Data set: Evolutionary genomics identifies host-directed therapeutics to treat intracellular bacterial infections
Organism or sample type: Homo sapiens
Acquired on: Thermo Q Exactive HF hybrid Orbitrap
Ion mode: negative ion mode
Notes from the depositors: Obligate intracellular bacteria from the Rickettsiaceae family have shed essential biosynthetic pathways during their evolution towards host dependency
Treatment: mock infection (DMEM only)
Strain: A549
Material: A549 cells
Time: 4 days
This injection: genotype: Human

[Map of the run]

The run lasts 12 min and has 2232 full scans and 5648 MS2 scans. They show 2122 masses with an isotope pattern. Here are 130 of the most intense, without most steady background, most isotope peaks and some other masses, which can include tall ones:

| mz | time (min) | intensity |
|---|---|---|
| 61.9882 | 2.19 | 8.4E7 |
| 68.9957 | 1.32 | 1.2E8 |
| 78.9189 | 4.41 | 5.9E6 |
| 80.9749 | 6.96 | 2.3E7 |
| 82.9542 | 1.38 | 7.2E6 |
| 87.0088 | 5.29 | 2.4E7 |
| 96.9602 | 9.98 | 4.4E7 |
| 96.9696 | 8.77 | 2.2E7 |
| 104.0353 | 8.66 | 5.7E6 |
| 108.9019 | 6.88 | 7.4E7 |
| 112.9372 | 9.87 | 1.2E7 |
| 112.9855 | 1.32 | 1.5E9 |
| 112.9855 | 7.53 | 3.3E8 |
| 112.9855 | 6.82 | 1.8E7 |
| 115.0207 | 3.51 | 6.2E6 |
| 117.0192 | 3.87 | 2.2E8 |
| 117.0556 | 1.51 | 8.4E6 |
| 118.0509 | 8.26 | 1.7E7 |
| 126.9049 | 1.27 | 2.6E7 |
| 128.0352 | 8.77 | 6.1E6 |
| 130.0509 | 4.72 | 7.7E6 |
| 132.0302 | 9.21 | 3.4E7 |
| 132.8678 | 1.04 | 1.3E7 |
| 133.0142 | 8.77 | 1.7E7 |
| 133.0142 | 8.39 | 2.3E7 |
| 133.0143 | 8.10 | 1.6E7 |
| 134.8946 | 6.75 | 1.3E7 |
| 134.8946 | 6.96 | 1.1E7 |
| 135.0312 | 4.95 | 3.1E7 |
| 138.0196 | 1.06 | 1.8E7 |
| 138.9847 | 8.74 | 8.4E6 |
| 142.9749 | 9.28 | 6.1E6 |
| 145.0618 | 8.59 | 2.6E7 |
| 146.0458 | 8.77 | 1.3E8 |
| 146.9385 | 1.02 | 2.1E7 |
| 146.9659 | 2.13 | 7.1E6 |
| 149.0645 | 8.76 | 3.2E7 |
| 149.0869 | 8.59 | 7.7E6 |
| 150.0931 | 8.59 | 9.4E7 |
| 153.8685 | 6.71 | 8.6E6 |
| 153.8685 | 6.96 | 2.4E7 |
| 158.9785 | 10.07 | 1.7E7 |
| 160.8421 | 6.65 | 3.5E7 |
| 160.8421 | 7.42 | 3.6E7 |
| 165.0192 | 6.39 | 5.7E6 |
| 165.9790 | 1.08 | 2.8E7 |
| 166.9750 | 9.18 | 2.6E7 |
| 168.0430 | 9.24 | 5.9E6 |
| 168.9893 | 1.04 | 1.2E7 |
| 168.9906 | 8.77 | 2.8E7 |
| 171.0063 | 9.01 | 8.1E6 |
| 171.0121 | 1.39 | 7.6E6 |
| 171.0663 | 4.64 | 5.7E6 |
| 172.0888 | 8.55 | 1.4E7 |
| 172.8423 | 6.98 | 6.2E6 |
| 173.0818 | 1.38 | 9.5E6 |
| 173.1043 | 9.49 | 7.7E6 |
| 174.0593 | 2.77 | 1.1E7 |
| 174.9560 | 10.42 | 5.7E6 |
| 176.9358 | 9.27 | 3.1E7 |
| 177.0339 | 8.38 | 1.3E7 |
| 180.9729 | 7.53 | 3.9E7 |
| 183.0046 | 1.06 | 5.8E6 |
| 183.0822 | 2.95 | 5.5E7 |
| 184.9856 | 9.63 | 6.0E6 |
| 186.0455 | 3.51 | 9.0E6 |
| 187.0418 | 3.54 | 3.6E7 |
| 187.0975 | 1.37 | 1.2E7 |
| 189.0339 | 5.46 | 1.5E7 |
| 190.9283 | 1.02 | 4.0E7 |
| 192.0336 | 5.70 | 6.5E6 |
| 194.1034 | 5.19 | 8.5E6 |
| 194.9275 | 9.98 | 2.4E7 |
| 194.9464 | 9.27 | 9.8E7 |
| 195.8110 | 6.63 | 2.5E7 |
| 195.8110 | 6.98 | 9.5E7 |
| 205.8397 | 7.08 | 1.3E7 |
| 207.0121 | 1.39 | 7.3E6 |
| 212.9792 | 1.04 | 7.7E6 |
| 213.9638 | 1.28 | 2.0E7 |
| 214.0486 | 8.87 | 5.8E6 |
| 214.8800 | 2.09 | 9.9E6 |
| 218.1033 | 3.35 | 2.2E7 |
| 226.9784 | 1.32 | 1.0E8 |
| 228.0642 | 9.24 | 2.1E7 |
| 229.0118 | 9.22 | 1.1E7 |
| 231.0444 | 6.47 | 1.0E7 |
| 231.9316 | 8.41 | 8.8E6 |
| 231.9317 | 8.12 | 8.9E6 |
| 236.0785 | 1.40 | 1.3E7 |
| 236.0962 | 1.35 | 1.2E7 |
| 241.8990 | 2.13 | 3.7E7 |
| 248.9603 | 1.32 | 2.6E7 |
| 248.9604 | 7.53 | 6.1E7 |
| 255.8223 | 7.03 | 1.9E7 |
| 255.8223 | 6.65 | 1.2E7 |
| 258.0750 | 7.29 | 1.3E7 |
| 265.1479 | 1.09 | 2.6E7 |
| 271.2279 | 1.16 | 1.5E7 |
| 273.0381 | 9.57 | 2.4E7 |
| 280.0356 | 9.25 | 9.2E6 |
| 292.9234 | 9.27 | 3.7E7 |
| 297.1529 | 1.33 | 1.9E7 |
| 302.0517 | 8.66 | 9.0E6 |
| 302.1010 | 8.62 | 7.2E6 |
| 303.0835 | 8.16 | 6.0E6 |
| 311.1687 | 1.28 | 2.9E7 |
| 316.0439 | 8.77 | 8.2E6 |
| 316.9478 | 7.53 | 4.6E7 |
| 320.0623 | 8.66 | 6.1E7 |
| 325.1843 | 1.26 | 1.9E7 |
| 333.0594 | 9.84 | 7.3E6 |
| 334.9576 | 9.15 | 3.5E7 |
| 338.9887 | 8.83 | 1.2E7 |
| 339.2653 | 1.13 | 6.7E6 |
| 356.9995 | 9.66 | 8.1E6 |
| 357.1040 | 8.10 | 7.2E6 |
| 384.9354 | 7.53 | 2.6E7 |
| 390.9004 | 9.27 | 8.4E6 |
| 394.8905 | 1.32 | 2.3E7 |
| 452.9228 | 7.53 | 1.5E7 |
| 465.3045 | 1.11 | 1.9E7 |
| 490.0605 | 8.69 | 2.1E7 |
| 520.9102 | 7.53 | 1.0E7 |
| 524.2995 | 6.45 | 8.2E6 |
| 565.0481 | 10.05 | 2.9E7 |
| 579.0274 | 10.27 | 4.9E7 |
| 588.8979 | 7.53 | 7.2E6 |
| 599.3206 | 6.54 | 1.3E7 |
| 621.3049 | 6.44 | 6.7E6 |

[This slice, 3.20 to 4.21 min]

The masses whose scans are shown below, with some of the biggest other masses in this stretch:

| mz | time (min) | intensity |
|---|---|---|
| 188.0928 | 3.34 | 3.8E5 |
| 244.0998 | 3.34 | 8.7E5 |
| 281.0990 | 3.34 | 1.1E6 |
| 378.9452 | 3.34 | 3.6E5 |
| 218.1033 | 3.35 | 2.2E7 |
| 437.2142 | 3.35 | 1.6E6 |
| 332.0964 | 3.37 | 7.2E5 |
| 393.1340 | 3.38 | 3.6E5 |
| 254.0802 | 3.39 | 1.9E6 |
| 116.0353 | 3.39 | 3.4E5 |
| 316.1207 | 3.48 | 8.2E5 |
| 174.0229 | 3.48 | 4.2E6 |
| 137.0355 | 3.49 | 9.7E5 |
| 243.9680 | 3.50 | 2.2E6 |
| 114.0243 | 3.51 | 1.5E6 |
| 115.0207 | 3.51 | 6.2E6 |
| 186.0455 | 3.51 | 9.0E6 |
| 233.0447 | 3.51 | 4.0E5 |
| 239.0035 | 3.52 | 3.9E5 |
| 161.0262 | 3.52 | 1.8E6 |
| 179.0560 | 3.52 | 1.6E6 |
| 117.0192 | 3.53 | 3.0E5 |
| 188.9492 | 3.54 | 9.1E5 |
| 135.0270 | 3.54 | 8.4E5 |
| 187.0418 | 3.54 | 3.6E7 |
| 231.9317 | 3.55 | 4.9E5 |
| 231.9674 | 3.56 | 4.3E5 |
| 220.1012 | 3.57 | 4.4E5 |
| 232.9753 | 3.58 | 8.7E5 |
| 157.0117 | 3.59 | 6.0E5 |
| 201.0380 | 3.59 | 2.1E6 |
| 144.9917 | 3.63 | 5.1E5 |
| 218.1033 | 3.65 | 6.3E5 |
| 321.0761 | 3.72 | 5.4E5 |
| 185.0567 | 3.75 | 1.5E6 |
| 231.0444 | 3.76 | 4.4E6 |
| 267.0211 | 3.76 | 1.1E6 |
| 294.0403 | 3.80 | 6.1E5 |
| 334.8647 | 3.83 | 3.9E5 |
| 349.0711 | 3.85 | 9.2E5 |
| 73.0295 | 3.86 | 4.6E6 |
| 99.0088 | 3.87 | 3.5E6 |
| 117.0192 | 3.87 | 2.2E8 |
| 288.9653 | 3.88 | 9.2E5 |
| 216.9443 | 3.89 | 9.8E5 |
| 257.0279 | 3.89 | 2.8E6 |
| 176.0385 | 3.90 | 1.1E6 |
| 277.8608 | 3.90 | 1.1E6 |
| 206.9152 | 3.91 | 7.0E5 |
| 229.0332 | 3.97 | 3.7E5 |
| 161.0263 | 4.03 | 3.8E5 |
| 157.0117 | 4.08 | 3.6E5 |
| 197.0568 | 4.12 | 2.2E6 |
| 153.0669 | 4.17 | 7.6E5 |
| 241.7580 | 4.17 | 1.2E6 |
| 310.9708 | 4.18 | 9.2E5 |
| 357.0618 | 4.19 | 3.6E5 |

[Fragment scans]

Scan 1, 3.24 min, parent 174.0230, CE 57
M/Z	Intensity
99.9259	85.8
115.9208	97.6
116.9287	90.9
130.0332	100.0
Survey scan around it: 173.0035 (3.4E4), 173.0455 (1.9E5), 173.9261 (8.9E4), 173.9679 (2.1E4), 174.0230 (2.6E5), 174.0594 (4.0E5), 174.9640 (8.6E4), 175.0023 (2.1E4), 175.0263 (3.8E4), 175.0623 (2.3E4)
Likely inorganic or metal-containing ion. (p = 0.80) The spectrum may be mixed.

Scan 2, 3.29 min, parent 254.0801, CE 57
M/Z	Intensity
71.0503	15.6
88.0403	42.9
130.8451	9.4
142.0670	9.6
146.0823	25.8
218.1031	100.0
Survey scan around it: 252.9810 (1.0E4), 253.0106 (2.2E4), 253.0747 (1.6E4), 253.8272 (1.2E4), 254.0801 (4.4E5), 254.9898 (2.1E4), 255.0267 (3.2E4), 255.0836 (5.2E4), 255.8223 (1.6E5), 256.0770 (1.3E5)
pantothenic acid, CC(C)(CO)C(O)C(=O)NCCC(=O)O; C9H17NO5, [M+Cl]-. No standard was run. (p = 0.95). Class: Organooxygen compounds.
Possible structures for C9H17NO5 [M+Cl]- (probability): pantothenic acid, CC(C)(CO)C(O)C(=O)NCCC(=O)O, p=95%; something else, p=5%
Assigned peaks: m/z 218.1031 C9H16NO5-; m/z 146.0823 C6H12NO3-; m/z 88.0403 C3H6NO2-; m/z 71.0503 C4H7O-

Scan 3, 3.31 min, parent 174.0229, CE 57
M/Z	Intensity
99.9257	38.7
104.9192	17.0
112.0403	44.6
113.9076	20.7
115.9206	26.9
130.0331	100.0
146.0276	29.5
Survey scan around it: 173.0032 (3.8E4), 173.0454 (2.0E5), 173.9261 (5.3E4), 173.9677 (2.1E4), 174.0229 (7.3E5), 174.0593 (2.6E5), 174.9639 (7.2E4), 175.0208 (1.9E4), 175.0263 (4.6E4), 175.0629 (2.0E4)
Composition C6H8NO3S-; not identified further. (p = 0.98). Class: Carboxylic acids and derivatives.
Assigned peaks: m/z 146.0276 C5H8NO2S-; m/z 130.0331 C5H8NOS-; m/z 112.0403 C5H6NO2-

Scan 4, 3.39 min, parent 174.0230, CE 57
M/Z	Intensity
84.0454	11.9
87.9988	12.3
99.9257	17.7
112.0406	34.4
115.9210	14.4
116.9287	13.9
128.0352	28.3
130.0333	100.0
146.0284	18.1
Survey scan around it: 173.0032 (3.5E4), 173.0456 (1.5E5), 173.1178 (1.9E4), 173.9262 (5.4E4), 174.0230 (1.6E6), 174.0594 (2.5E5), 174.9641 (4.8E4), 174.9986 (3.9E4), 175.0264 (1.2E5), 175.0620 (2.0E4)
Composition C6H8NO3S-; not identified further. (p = 0.92).
Assigned peaks: m/z 146.0284 C5H8NO2S-; m/z 130.0333 C5H8NOS-; m/z 128.0352 C5H6NO3-; m/z 112.0406 C5H6NO2-; m/z 84.0454 C4H6NO-

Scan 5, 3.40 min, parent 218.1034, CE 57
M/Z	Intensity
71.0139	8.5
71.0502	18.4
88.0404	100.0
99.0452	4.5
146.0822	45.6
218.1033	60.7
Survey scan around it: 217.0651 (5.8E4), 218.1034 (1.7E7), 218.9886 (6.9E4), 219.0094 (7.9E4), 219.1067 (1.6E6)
Elutes with scan 2, and the two masses fit one molecule, C9H17NO5, as [M+Cl]- there and [M-H]- here. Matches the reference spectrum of pantothenic acid. Formula C9H17NO5, ion [M-H]-, structure CC(C)(CO)C(O)C(=O)NCCC(=O)O. Compound class: Organooxygen compounds.
Assigned peaks: m/z 218.1033 C9H16NO5- precursor; m/z 146.0822 C6H12NO3-; m/z 99.0452 C5H7O2-; m/z 88.0404 C3H6NO2-; m/z 71.0502 C4H7O-; m/z 71.0139 C3H3O2-

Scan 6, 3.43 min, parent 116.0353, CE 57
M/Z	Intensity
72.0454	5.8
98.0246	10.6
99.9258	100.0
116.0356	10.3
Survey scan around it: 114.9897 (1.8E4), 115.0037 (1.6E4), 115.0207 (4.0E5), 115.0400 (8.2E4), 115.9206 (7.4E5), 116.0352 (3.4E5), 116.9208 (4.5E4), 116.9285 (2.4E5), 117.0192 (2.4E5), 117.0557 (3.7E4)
C4H6NO3-; most likely C4H7NO3 as [M-H]-. No structure assigned. The spectrum may be mixed.

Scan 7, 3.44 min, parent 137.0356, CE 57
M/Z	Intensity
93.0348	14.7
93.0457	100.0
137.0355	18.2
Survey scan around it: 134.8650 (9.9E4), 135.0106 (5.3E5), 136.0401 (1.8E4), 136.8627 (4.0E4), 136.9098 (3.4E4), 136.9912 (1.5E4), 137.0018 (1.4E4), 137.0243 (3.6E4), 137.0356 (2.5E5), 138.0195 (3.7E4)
Composition C6H5N2O2-; not identified further. (p = 1.00).
Assigned peaks: m/z 137.0355 C6H5N2O2- precursor; m/z 93.0457 C5H5N2-

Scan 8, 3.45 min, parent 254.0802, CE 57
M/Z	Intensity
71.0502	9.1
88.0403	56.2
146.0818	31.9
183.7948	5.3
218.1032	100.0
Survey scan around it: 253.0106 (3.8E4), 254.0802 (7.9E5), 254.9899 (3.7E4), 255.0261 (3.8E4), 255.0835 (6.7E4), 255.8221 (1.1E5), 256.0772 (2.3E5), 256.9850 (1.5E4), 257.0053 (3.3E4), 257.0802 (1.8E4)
pantothenic acid, CC(C)(CO)C(O)C(=O)NCCC(=O)O; C9H17NO5, [M+Cl]-. No standard was run. (p = 0.97).
Possible structures for C9H17NO5 [M+Cl]- (probability): pantothenic acid, CC(C)(CO)C(O)C(=O)NCCC(=O)O, p=97%; something else, p=3%
Assigned peaks: m/z 218.1032 C9H16NO5-; m/z 146.0818 C6H12NO3-; m/z 88.0403 C3H6NO2-; m/z 71.0502 C4H7O-

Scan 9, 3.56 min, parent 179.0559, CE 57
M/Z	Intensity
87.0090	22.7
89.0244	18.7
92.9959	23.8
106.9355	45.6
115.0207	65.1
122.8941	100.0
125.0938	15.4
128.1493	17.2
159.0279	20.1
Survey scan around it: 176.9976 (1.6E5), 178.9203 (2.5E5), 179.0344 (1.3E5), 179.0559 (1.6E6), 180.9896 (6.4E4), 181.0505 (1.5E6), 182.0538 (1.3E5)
Ion formula probably C6H11O6-. Much of the strong signal is not assigned to this ion.

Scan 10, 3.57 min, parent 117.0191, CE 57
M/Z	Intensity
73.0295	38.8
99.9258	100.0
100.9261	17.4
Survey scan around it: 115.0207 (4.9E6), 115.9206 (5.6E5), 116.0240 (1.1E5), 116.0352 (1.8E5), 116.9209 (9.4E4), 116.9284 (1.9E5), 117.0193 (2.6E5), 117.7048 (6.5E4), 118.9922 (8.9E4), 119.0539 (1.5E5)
Ion formula probably C4H5O4-. A better scan would help confirm this. The spectrum may be mixed.

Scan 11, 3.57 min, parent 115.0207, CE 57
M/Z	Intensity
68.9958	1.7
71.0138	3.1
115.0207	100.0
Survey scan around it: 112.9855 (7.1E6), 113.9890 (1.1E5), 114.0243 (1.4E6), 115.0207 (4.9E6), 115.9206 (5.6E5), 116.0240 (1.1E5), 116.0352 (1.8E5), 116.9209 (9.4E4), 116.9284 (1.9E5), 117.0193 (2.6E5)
Likely inorganic or metal-containing ion. A better scan would help confirm this. (p = 0.78)

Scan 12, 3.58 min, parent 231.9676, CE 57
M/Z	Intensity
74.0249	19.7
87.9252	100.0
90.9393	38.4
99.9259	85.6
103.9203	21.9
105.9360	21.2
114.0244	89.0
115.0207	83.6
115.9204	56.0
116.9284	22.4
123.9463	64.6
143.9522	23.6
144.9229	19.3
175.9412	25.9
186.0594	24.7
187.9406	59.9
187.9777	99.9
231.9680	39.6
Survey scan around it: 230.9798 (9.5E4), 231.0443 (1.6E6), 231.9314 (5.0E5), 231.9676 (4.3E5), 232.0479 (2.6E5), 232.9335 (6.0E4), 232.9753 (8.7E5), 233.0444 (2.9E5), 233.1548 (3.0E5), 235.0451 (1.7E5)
Likely inorganic or metal-containing ion. (p = 0.80) The spectrum may be mixed.

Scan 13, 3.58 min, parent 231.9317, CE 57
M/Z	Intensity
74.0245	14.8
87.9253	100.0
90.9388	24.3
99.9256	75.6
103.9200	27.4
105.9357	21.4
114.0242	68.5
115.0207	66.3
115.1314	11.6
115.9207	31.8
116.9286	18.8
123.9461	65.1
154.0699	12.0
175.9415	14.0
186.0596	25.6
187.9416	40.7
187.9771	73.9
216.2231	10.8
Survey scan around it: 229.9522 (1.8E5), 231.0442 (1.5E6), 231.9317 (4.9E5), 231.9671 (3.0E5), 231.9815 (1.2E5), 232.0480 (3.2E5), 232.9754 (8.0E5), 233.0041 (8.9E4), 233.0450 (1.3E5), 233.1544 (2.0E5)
Likely inorganic or metal-containing ion. (p = 0.80) The spectrum may be mixed.

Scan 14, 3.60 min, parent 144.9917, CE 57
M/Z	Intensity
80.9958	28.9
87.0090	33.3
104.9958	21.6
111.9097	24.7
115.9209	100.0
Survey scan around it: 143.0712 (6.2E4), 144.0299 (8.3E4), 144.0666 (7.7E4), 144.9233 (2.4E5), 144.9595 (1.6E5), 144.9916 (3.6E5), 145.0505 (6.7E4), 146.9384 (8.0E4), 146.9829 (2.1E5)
Ion formula probably C3HF4O2-. A better scan would help confirm this. Much of the strong signal is not assigned to this ion. The spectrum may be mixed.

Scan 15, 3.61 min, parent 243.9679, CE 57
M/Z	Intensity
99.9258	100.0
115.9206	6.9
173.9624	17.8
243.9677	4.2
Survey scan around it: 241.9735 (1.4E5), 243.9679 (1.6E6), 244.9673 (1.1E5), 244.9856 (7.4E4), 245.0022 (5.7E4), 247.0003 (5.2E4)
Likely inorganic or metal-containing ion. (p = 0.80)

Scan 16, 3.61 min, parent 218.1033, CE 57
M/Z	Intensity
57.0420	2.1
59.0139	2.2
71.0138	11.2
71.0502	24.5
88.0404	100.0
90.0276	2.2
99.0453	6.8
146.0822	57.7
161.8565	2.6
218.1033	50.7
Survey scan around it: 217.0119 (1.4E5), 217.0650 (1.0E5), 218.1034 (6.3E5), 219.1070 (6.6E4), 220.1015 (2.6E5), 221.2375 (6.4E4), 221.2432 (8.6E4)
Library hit: pantothenic acid; C9H17NO5; [M-H]-; CC(C)(CO)C(O)C(=O)NCCC(=O)O.
Assigned peaks: m/z 218.1033 C9H16NO5- precursor; m/z 146.0822 C6H12NO3-; m/z 99.0453 C5H7O2-; m/z 88.0404 C3H6NO2-; m/z 71.0502 C4H7O-; m/z 71.0138 C3H3O2-; m/z 59.0139 C2H3O2- acetate or sugar cross-ring ion

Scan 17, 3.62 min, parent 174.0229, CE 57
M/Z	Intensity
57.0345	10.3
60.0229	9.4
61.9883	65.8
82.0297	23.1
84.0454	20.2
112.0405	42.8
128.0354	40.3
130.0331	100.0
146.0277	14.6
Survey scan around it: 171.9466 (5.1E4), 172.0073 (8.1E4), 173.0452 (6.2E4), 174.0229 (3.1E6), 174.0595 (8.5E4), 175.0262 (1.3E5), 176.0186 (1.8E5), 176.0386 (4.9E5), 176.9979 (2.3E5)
Composition C6H8NO3S-; not identified further. A better scan would help confirm this. (p = 0.96).
Assigned peaks: m/z 146.0277 C5H8NO2S-; m/z 130.0331 C5H8NOS-; m/z 128.0354 C5H6NO3-; m/z 112.0405 C5H6NO2-; m/z 84.0454 C4H6NO-; m/z 82.0297 C4H4NO-; m/z 57.0345 C3H5O-

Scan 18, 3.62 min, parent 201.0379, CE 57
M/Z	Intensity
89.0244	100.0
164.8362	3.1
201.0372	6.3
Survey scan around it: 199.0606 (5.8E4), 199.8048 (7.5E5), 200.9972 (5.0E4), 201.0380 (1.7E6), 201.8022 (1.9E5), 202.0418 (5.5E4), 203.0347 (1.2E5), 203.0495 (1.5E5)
Ion formula probably C6H10NaO6-. Another ion of the same compound would help confirm this. (p = 0.80).
Assigned peaks: m/z 201.0372 C6H10NaO6- precursor; m/z 89.0244 C3H5O3-

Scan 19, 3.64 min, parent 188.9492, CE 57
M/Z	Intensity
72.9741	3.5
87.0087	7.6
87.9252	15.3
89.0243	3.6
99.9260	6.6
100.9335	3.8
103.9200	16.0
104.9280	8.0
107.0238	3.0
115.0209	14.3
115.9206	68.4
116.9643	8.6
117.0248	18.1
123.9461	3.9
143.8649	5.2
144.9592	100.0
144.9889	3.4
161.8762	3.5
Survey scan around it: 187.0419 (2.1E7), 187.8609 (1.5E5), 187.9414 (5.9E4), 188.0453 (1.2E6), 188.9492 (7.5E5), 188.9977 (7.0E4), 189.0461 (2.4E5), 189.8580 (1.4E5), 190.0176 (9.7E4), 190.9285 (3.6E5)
Likely inorganic or metal-containing ion. (p = 0.80)

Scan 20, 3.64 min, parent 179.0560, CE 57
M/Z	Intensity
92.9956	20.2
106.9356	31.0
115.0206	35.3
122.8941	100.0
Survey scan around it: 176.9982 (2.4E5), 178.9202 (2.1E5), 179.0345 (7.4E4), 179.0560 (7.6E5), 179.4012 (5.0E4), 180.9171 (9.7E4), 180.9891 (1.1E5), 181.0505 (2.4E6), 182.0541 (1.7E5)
Ion formula probably C6H11O6-. Much of the strong signal is not assigned to this ion.

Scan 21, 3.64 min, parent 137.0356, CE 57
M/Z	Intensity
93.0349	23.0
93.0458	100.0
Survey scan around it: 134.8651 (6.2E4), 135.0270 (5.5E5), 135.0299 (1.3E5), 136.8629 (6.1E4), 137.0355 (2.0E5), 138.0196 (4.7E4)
Composition C6H5N2O2-; not identified further. (p = 1.00).
Assigned peaks: m/z 93.0458 C5H5N2-

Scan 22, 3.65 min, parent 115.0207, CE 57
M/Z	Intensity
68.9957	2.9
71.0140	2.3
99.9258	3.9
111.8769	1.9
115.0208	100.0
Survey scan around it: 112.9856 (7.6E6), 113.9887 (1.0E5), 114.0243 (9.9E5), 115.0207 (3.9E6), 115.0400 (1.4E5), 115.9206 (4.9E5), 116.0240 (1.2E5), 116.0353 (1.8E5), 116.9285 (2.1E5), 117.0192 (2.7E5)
Likely inorganic or metal-containing ion. A better scan would help confirm this. (p = 0.78)

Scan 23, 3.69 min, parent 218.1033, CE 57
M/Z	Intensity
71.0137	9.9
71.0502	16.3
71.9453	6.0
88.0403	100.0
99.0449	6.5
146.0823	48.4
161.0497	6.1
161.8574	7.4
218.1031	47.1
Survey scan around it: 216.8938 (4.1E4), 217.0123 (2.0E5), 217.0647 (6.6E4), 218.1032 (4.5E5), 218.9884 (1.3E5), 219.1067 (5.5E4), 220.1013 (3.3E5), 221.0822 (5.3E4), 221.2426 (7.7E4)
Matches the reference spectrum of pantothenic acid. Formula C9H17NO5, ion [M-H]-, structure CC(C)(CO)C(O)C(=O)NCCC(=O)O.
Assigned peaks: m/z 218.1031 C9H16NO5- precursor; m/z 146.0823 C6H12NO3-; m/z 99.0449 C5H7O2-; m/z 88.0403 C3H6NO2-; m/z 71.0502 C4H7O-; m/z 71.0137 C3H3O2-

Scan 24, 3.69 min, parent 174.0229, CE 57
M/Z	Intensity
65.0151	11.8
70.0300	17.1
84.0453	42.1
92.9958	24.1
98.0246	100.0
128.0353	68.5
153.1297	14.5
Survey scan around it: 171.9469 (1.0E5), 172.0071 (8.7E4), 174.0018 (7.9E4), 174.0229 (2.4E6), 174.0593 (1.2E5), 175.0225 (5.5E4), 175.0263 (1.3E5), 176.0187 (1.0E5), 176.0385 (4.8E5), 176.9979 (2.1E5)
Ion formula probably C6H8NO3S-. (p = 0.59). Class: Carboxylic acids and derivatives.
Assigned peaks: m/z 128.0353 C5H6NO3-; m/z 98.0246 C4H4NO2-; m/z 84.0453 C4H6NO-; m/z 70.0300 C3H4NO-

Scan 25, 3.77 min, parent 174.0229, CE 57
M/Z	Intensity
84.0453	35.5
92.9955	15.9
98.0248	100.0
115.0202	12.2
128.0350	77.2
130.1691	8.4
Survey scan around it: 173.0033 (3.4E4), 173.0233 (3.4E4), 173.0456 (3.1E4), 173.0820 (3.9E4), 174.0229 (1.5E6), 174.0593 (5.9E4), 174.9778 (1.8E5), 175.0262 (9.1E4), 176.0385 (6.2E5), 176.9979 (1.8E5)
Ion formula probably C6H8NO3S-. (p = 0.59). Class: Carboxylic acids and derivatives.
Assigned peaks: m/z 128.0350 C5H6NO3-; m/z 98.0248 C4H4NO2-; m/z 84.0453 C4H6NO-

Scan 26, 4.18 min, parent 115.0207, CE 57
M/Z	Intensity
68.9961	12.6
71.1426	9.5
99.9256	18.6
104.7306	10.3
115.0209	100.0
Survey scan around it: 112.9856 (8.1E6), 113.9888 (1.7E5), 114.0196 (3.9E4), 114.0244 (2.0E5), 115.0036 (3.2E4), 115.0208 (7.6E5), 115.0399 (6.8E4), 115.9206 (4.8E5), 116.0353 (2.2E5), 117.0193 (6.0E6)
Likely inorganic or metal-containing ion. A better scan would help confirm this. (p = 0.78)

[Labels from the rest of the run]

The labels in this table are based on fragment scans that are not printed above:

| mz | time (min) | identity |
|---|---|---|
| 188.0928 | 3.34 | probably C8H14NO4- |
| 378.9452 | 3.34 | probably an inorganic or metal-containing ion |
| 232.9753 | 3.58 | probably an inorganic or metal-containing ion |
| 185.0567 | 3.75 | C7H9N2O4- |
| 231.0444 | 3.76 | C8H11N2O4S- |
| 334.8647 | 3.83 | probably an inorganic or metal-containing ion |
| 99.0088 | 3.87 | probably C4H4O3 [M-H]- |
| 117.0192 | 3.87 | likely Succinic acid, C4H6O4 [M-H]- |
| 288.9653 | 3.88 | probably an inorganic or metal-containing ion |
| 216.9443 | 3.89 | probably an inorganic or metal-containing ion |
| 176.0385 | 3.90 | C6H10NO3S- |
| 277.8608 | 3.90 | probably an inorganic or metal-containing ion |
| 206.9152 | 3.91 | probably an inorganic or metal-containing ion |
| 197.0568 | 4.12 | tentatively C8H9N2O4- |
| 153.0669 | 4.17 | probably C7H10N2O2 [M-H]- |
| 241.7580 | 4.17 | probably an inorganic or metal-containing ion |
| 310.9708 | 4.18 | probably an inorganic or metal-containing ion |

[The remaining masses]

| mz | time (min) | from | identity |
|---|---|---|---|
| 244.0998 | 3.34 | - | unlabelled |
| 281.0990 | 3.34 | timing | probably [M+NO3]- of the molecule that gives 218.1033 (putatively pantothenic acid) |
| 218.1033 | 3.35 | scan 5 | putatively pantothenic acid, C9H17NO5 [M-H]- |
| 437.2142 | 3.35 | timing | probably [2M-H]- of the molecule that gives 218.1033 (putatively pantothenic acid) |
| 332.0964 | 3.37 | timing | probably [M+CF3COO]- of the molecule that gives 218.1033 (putatively pantothenic acid) |
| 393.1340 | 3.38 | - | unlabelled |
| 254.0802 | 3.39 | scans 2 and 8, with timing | probably [M+Cl]- of the molecule that gives 218.1033 (putatively pantothenic acid) |
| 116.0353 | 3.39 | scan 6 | probably C4H7NO3 [M-H]- (the spectrum may be mixed) |
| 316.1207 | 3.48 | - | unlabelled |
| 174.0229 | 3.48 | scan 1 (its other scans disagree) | probably an inorganic or metal-containing ion |
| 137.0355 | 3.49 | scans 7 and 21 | C6H5N2O2- |
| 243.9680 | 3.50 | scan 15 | probably an inorganic or metal-containing ion |
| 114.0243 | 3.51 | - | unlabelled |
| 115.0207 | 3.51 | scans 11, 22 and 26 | probably an inorganic or metal-containing ion |
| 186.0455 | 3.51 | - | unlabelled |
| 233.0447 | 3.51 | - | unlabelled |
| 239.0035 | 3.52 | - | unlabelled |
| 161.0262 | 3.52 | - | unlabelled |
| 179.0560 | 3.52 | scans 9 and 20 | tentatively C6H11O6- (the spectrum may be mixed) |
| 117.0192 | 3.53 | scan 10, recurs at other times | tentatively C4H5O4- (the spectrum may be mixed) (perhaps background, or a peak's tail) |
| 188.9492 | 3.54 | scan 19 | probably an inorganic or metal-containing ion |
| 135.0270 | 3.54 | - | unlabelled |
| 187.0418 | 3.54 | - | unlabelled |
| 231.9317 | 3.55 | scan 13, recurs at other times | probably an inorganic or metal-containing ion (perhaps background, or a peak's tail) |
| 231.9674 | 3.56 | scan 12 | probably an inorganic or metal-containing ion |
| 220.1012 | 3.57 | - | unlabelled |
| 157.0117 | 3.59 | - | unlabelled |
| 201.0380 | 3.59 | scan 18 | tentatively C6H10NaO6- |
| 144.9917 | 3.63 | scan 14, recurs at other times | tentatively C3HF4O2- (the spectrum may be mixed) (perhaps background, or a peak's tail) |
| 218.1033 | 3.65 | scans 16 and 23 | putatively pantothenic acid, C9H17NO5 [M-H]- |
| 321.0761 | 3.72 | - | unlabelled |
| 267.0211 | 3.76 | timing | probably [M+Cl]- of the molecule that gives 231.0444 (C8H12N2O4S) |
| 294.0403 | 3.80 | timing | probably [M+NO3]- of the molecule that gives 231.0444 (C8H12N2O4S) |
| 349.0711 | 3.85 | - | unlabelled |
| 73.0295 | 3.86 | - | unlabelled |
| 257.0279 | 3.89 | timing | probably [2M+Na-2H]- of the molecule that gives 117.0192 (likely Succinic acid) |
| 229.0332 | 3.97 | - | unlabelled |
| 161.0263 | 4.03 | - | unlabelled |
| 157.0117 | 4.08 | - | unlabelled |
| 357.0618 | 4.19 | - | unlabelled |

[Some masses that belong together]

- At 3.35 min, 5 masses probably come from one molecule, putatively pantothenic acid (C9H17NO5): 218.1033 [M-H]-, 254.0802 [M+Cl]-, 281.0990 [M+NO3]-, 332.0964 [M+CF3COO]- and 437.2142 [2M-H]-.
- At 3.76 min, 3 masses probably come from one molecule, C8H12N2O4S: 231.0444 [M-H]-, 267.0211 [M+Cl]- and 294.0403 [M+NO3]-.
- At 3.87 min, 2 masses probably come from one molecule, likely Succinic acid (C4H6O4): 117.0192 [M-H]- and 257.0279 [2M+Na-2H]-.